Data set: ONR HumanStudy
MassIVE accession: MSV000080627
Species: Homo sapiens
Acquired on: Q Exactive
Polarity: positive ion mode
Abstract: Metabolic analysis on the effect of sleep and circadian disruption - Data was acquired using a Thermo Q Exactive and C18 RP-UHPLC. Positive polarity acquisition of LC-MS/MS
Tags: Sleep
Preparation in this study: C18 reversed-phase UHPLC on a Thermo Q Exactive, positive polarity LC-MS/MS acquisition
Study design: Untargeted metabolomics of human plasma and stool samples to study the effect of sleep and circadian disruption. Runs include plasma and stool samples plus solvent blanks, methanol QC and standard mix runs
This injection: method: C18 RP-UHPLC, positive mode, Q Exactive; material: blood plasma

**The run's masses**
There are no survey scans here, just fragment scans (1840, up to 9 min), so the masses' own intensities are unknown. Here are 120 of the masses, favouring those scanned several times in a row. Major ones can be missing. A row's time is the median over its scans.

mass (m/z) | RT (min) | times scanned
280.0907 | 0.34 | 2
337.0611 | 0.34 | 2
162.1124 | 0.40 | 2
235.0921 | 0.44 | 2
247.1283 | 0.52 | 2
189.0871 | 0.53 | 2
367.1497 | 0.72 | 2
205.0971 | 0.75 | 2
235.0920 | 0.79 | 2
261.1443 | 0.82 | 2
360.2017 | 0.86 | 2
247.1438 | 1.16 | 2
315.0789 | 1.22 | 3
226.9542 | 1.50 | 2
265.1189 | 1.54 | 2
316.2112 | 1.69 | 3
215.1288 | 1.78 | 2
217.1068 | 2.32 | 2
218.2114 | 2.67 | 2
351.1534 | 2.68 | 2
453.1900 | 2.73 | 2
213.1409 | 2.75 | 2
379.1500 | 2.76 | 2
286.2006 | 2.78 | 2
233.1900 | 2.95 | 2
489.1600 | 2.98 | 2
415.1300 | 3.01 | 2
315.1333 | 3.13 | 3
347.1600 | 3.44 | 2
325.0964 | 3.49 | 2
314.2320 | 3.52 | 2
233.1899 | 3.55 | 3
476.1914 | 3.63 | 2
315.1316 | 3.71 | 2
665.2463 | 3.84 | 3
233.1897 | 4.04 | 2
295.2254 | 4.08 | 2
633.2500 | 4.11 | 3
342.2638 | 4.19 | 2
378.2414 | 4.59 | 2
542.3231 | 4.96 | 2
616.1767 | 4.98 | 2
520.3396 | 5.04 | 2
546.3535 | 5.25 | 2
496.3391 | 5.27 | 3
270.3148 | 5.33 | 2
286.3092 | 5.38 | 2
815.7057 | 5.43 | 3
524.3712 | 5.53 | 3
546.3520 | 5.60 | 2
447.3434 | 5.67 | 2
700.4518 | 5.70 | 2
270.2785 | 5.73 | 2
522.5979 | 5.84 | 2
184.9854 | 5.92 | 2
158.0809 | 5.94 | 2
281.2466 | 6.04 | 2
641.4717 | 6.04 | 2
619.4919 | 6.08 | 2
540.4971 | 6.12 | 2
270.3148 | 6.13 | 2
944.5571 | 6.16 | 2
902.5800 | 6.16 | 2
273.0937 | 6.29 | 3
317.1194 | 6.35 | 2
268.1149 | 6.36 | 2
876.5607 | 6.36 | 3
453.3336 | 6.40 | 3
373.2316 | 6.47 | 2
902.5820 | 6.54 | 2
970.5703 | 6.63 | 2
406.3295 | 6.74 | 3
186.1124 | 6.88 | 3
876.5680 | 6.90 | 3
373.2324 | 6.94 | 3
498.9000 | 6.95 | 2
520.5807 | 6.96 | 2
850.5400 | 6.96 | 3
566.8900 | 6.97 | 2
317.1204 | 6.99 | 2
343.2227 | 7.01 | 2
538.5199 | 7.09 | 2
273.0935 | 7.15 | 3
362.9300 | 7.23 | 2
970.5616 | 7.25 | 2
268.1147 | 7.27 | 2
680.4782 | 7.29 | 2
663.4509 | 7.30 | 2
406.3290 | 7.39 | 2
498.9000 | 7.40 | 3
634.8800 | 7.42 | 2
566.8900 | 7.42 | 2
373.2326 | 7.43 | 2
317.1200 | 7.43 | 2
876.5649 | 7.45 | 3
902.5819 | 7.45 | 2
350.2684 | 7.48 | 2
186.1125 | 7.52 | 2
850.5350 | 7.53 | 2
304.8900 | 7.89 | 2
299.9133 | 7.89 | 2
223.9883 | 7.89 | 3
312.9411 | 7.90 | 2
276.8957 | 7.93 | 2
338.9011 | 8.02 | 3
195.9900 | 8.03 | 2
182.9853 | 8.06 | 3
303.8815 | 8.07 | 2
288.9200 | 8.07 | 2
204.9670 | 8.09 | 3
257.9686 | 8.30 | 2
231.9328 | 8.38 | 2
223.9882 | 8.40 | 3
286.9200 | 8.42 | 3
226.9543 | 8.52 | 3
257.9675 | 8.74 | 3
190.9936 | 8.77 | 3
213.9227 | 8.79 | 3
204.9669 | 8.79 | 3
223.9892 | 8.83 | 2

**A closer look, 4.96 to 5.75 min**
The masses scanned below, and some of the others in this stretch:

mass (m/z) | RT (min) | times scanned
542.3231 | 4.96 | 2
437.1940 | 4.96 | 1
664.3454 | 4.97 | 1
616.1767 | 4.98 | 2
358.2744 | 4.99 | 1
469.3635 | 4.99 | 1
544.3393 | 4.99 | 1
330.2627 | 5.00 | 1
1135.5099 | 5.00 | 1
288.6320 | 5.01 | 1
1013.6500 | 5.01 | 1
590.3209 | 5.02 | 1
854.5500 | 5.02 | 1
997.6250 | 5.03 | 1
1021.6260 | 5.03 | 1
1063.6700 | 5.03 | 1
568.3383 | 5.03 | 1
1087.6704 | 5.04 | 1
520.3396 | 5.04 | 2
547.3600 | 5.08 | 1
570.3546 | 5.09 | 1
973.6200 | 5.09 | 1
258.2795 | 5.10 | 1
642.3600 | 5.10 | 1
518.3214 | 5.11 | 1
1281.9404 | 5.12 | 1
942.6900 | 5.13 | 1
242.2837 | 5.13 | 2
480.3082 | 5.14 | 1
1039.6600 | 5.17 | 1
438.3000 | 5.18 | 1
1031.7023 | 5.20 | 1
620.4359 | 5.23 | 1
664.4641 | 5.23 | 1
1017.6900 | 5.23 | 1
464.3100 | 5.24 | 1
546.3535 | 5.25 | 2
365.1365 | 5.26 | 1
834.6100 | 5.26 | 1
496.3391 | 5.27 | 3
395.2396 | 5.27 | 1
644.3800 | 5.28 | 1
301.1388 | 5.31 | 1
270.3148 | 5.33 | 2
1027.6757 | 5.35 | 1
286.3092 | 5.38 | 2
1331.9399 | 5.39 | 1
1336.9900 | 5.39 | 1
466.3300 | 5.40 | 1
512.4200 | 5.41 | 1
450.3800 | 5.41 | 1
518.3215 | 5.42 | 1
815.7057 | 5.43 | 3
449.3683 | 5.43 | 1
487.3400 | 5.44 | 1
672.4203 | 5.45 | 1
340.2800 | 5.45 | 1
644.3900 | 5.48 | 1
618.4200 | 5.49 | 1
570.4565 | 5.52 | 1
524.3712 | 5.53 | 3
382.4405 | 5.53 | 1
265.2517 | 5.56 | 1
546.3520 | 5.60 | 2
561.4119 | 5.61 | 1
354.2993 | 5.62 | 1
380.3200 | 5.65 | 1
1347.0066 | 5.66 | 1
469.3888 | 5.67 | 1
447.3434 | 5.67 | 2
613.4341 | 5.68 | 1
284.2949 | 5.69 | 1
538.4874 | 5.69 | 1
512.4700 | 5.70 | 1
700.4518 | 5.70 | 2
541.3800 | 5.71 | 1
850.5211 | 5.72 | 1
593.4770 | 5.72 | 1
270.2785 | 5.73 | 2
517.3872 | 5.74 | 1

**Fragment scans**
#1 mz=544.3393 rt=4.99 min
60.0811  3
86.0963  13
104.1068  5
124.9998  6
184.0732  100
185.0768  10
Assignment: LPC 20:4, C28H50NO7P, [M+H]+; lysophosphatidylcholine by its class-specific fragments. Double-bond position and branching are not determined.
Peaks:
184.0732: C5H15NO4P+
124.9998: C2H6O4P+
104.1068: C5H14NO+
86.0963: C5H12N+

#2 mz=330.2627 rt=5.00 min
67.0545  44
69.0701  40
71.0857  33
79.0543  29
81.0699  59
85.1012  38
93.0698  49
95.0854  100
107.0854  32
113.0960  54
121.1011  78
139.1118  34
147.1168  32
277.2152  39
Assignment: Tentatively CCCCCC1OC1CC1OC1CCCCCCCC(=O)O or a related isomer (C18H32O4, [M+NH4]+).
Ranked candidates for C18H32O4 [M+NH4]+:
CCCCCC1OC1CC1OC1CCCCCCCC(=O)O: 0.41
something else: 0.59
Peaks:
277.2152: C18H29O2+ (loss of 2 H2O + NH3)
147.1168: C11H15+
139.1118: C9H15O+ (loss of C9H21NO3)
121.1011: C9H13+
113.0960: C7H13O+
107.0854: C8H11+
95.0854: C7H11+
93.0698: C7H9+
85.1012: C6H13+
81.0699: C6H9+
79.0543: C6H7+
71.0857: C5H11+
69.0701: C5H9+
67.0545: C5H7+

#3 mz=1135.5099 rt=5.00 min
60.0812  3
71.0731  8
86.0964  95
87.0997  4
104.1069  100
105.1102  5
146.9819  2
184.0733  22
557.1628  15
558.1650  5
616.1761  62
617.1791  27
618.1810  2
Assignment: Small ions: 104.1069 C5H14NO+, 86.0964 C5H12N+. Commonly read as 104.1069 (choline), though other structures fit.

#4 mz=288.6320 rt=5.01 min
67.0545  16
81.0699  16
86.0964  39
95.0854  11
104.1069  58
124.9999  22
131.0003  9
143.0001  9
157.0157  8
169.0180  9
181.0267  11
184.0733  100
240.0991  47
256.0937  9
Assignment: Small ions: 86.0964 C5H12N+, 81.0699 C6H9+, 67.0545 C5H7+.

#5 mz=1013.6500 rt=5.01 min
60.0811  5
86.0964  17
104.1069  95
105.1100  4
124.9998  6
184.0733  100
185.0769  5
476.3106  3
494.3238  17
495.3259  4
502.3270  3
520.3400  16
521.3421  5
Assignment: Likely the lipid LPC 16:0 (C24H50NO7P, [2M+Na]+). This ion alone may not settle the call.
Peaks:
104.1069: C5H14NO+
86.0964: C5H12N+
60.0811: C3H10N+

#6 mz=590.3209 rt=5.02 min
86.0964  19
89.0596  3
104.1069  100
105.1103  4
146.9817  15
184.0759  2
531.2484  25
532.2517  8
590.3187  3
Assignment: Tentatively the lipid LPC 22:6 (C30H50NO7P, [M+Na]+).
Peaks:
590.3187: precursor
531.2484: C27H41NaO7P+ (loss of C3H9N)
146.9817: C2H5NaO4P+
104.1069: C5H14NO+
86.0964: C5H12N+

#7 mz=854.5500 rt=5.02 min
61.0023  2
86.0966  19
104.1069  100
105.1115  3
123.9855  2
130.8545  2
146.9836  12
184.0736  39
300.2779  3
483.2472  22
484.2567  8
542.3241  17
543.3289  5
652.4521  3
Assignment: Small ions: 104.1069 C5H14NO+, 86.0966 C5H12N+. Commonly read as 104.1069 (choline), though other structures fit.

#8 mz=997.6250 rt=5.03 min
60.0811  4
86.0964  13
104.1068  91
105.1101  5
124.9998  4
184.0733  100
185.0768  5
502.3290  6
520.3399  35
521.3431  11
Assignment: Small ions: 104.1068 C5H14NO+, 86.0964 C5H12N+. Commonly read as 104.1068 (choline), though other structures fit.

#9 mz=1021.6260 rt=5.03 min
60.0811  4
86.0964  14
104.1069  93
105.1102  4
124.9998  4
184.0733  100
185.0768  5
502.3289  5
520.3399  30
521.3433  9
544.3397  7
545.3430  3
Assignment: Small ions: 104.1069 C5H14NO+, 86.0964 C5H12N+. Commonly read as 104.1069 (choline), though other structures fit.

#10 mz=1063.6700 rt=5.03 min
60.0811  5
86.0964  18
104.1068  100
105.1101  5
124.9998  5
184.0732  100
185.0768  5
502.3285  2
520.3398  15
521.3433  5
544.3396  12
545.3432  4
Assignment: Small ions: 104.1068 C5H14NO+, 86.0964 C5H12N+. Commonly read as 104.1068 (choline), though other structures fit.

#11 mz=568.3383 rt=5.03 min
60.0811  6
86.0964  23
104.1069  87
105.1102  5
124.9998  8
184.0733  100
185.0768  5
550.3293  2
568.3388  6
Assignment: Appears at about the same time as scan 6, and the two masses fit one molecule, C30H50NO7P, as [M+Na]+ there and [M+H]+ here. LPC 22:6, C30H50NO7P, [M+H]+; lysophosphatidylcholine by its class-specific fragments. Double-bond position and branching are not determined.
Peaks:
568.3388: precursor
184.0733: C5H15NO4P+
124.9998: C2H6O4P+
104.1069: C5H14NO+
86.0964: C5H12N+
60.0811: C3H10N+

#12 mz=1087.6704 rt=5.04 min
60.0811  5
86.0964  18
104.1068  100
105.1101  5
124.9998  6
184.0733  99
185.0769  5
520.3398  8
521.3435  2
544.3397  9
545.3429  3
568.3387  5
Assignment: Appears at about the same time as scan 1, and the two masses fit one molecule, C28H50NO7P, as [M+H]+ there and [2M+H]+ here. That would make the ion C56H101N2O14P2+.
Peaks:
184.0733: C5H15NO4P+
124.9998: C2H6O4P+
104.1068: C5H14NO+
86.0964: C5H12N+
60.0811: C3H10N+

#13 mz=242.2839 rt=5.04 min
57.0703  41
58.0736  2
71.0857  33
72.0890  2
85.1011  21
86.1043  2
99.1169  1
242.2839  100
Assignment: The ion is C16H36N+. Likely class: Organonitrogen compounds.
Peaks:
242.2839: precursor
85.1011: C6H13+ (loss of C10H23N)
71.0857: C5H11+ (loss of C11H25N)
57.0703: C4H9+ (loss of C12H27N)

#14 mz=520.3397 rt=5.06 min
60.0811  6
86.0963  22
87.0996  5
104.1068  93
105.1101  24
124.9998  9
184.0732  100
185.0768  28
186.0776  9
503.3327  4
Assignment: Lipid: LPC 18:2 (C26H50NO7P, [M+H]+). The chain is known only by its carbons and double bonds.
Peaks:
184.0732: C5H15NO4P+
124.9998: C2H6O4P+
104.1068: C5H14NO+
86.0963: C5H12N+
60.0811: C3H10N+

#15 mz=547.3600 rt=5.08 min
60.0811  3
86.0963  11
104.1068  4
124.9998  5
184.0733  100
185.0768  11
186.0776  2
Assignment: Tentatively the lipid LPC 20:3 (C28H52NO7P, [M+H]+). What was isolated is the M+1 isotope of that ion.

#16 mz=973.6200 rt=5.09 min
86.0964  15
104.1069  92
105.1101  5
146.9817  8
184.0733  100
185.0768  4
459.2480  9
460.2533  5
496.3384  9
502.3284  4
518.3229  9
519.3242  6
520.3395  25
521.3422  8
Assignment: Small ions: 104.1069 C5H14NO+, 86.0964 C5H12N+. Commonly read as 104.1069 (choline), though other structures fit.

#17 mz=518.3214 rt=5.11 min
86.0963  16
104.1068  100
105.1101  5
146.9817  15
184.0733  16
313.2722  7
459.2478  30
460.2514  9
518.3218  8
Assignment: LPC 16:0, C24H50NO7P, [M+Na]+ (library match). Belongs to lysophosphatidylcholine.
Peaks:
518.3218: precursor
459.2478: C21H41NaO7P+ (loss of C3H9N)
313.2722: C19H37O3+
146.9817: C2H5NaO4P+
104.1068: C5H14NO+
86.0963: C5H12N+

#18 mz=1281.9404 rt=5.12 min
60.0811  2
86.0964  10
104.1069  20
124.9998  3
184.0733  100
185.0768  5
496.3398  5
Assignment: Small ions: 104.1069 C5H14NO+, 86.0964 C5H12N+. Commonly read as 104.1069 (choline), though other structures fit.

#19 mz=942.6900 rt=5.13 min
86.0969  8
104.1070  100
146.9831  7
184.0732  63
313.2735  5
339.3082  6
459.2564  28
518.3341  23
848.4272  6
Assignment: Small ions: 104.1070 C5H14NO+, 86.0969 C5H12N+. Commonly read as 104.1070 (choline), though other structures fit.

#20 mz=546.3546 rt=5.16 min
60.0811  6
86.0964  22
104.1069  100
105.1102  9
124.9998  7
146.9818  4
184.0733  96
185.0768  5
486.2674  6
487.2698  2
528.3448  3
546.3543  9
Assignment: Likely the lipid LPC 20:3 (C28H52NO7P, [M+H]+).
Peaks:
546.3543: precursor
184.0733: C5H15NO4P+
124.9998: C2H6O4P+
104.1069: C5H14NO+
86.0964: C5H12N+
60.0811: C3H10N+

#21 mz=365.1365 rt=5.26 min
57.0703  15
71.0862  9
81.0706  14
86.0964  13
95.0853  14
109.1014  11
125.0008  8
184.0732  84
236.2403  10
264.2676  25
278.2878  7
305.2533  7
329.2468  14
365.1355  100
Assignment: Small ions: 109.1014 C8H13+, 95.0853 C7H11+, 86.0964 C5H12N+, 81.0706 C6H9+, 71.0862 C5H11+, 57.0703 C4H9+.

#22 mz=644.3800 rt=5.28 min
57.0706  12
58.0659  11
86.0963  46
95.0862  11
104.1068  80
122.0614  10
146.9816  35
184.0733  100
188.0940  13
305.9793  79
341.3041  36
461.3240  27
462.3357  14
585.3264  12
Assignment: Likely formula C29H58NO12P ([M+H]+, ion C29H59NO12P+). This scan alone may not settle the call.
Ranked candidates for C29H58NO12P [M+H]+:
CCCCCCCCCCCCCCCCCC(=O)OCC(O)COP(=O)(O)OCCNCC1(O)OCC(O)C(O)C1O: 0.15
CCCCCCCCCCCCCCCCCC(=O)OC(CO)COP(=O)(O)OCCNCC1(O)OCC(O)C(O)C1O: 0.05
CCCCCCCCCCCCCCCCCC(=O)OCC(O)COP(=O)(O)OCCNC1OC(CO)C(O)C(O)C1O (in silico): 0.04
something else: 0.76
Peaks:
462.3357: C24H49NO5P+ (loss of C5H10O7)
461.3240: C28H45O5+
341.3041: C21H41O3+
184.0733: C5H15NO4P+
104.1068: C5H14NO+
95.0862: C7H11+
86.0963: C5H12N+
58.0659: C3H8N+
57.0706: C4H9+

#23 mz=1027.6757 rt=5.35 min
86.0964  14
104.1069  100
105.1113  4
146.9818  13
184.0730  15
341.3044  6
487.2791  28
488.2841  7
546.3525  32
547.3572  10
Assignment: Small ions: 104.1069 C5H14NO+, 86.0964 C5H12N+. Commonly read as 104.1069 (choline), though other structures fit.

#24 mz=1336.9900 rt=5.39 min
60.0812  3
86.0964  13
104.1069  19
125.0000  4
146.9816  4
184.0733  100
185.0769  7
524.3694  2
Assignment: Small ions: 104.1069 C5H14NO+, 86.0964 C5H12N+. Commonly read as 104.1069 (choline), though other structures fit.

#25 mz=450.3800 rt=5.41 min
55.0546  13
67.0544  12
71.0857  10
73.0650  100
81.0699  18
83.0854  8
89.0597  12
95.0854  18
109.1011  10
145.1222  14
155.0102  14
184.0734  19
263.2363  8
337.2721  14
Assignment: Small ions: 109.1011 C8H13+, 95.0854 C7H11+, 89.0597 C4H9O2+, 83.0854 C6H11+, 81.0699 C6H9+, 73.0650 C4H9O+, 71.0857 C5H11+, 67.0544 C5H7+, 55.0546 C4H7+. Formula candidates: C24H52NO6+ 0.19.

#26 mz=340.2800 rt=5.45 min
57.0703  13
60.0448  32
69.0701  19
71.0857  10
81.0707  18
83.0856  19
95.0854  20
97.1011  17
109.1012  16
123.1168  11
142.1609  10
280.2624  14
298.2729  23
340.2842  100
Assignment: Small ions: 123.1168 C9H15+, 109.1012 C8H13+, 97.1011 C7H13+, 95.0854 C7H11+, 83.0856 C6H11+, 81.0707 C6H9+, 71.0857 C5H11+, 69.0701 C5H9+, 60.0448 C2H6NO+, 57.0703 C4H9+.

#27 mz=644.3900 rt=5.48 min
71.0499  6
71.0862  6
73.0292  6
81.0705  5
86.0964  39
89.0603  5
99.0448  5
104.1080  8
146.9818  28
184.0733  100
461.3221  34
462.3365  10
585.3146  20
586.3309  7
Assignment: Best ion formula, uncertain: C31H60NNaO9P+.
Peaks:
585.3146: C28H51NaO9P+ (loss of C3H9N)
461.3221: C26H46NaO5+ (loss of C5H14NO4P)
146.9818: C2H5NaO4P+
99.0448: C5H7O2+
86.0964: C5H12N+
81.0705: C6H9+
73.0292: C3H5O2+
71.0862: C5H11+
71.0499: C4H7O+

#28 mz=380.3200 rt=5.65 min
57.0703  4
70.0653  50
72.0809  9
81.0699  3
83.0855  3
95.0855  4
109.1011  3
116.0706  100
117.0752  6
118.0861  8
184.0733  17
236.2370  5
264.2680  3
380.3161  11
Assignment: Small ions: 118.0861 C5H12NO2+, 116.0706 C5H10NO2+, 72.0809 C4H10N+, 70.0653 C4H8N+. Commonly read as 70.0653 (proline immonium), though other structures fit.

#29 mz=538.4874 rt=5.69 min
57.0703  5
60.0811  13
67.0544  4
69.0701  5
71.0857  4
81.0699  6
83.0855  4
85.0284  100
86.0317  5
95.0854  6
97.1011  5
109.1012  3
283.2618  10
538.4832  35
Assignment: Small ions: 95.0854 C7H11+, 85.0284 C4H5O2+, 81.0699 C6H9+, 60.0811 C3H10N+. Commonly read as 85.0284 (the acylcarnitine marker), though other structures fit.

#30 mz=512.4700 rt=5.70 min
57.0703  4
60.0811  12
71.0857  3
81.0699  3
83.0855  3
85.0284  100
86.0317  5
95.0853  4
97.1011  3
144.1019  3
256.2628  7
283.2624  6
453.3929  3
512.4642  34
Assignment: Best ion formula, uncertain: C31H62NO4+. This scan alone may not settle the call.
Peaks:
512.4642: precursor
283.2624: C18H35O2+
256.2628: C16H34NO+
95.0853: C7H11+
85.0284: C4H5O2+
60.0811: C3H10N+
57.0703: C4H9+

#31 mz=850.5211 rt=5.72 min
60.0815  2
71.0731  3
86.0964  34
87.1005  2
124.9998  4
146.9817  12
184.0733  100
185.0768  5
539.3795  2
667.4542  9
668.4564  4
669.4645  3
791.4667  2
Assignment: Best ion formula, uncertain: C44H78NNaO11P+.
Peaks:
146.9817: C2H5NaO4P+
86.0964: C5H12N+

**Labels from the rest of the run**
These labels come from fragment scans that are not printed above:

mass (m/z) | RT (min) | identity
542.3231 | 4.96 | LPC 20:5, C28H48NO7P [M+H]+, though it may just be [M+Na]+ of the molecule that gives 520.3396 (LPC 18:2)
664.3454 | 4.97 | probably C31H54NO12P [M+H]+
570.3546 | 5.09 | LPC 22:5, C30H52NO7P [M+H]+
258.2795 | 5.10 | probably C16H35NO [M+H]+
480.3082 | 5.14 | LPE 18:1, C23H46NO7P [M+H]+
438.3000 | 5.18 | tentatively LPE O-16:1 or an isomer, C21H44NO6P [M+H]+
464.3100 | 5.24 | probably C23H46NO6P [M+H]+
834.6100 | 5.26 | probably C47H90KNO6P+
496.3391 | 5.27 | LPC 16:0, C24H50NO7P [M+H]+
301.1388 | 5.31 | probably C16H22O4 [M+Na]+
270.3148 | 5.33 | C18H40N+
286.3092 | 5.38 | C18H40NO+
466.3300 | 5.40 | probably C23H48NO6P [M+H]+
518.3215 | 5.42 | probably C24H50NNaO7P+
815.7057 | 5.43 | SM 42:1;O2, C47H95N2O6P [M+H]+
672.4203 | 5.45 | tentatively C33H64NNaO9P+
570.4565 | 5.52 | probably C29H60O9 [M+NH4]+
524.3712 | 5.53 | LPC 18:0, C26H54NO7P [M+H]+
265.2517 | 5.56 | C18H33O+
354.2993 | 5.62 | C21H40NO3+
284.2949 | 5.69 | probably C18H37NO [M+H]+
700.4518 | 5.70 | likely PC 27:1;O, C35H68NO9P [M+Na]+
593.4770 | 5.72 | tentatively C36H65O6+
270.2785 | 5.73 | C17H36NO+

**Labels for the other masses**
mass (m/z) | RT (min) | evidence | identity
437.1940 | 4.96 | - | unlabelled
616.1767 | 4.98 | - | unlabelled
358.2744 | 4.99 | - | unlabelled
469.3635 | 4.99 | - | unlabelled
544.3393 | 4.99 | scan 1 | LPC 20:4, C28H50NO7P [M+H]+
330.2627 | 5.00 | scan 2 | tentatively CCCCCC1OC1CC1OC1CCCCCCCC(=O)O or an isomer, C18H32O4 [M+NH4]+
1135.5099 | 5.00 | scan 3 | unlabelled
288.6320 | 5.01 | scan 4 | unlabelled
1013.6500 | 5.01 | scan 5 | likely LPC 16:0, C24H50NO7P [2M+Na]+
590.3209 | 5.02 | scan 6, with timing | probably [M+Na]+ of the molecule that gives 568.3383 (LPC 22:6)
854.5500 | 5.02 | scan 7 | unlabelled
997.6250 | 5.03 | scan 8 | unlabelled
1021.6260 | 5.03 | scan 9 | unlabelled
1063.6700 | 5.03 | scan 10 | unlabelled
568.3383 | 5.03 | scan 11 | LPC 22:6, C30H50NO7P [M+H]+
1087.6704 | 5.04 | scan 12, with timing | probably [2M+H]+ of the molecule that gives 544.3393 (LPC 20:4)
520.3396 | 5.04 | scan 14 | LPC 18:2, C26H50NO7P [M+H]+
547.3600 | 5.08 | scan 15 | perhaps an isotope peak of C28H53NO7P+
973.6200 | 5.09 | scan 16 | unlabelled
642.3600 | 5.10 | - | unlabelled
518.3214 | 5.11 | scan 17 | putatively LPC 16:0, C24H50NO7P [M+Na]+
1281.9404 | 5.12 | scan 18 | unlabelled
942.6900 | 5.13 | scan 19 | unlabelled
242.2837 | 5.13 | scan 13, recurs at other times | C16H36N+ (perhaps background, or a peak's tail)
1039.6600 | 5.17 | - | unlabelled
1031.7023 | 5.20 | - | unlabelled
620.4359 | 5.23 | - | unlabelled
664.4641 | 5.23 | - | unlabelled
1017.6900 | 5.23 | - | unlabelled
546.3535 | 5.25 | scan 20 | likely LPC 20:3, C28H52NO7P [M+H]+
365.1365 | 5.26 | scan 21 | unlabelled
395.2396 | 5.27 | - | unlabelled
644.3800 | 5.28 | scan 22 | probably C29H58NO12P [M+H]+
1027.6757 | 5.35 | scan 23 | unlabelled
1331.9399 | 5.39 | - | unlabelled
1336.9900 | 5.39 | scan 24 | unlabelled
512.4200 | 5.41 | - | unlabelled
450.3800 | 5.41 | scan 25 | unlabelled
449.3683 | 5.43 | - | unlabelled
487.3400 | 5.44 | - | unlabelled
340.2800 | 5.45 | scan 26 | unlabelled
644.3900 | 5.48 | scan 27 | tentatively C31H60NNaO9P+
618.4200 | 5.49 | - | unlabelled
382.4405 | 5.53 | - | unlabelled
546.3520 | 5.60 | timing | probably [M+Na]+ of the molecule that gives 524.3712 (LPC 18:0)
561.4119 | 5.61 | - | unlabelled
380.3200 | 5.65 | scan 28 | unlabelled
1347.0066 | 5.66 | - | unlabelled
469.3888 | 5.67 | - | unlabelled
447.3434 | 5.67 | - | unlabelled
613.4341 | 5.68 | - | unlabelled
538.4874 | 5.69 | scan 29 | unlabelled
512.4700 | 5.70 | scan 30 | tentatively C31H62NO4+
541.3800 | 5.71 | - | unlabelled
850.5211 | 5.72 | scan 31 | tentatively C44H78NNaO11P+
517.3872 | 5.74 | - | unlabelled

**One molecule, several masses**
- At 4.99 min, 2 masses probably come from one molecule, LPC 20:4 (C28H50NO7P): 544.3393 [M+H]+ and 1087.6704 [2M+H]+.
- At 5.03 min, 2 masses probably come from one molecule, LPC 22:6 (C30H50NO7P): 568.3383 [M+H]+ and 590.3209 [M+Na]+.
- At 5.53 min, 2 masses probably come from one molecule, LPC 18:0 (C26H54NO7P): 524.3712 [M+H]+ and 546.3520 [M+Na]+.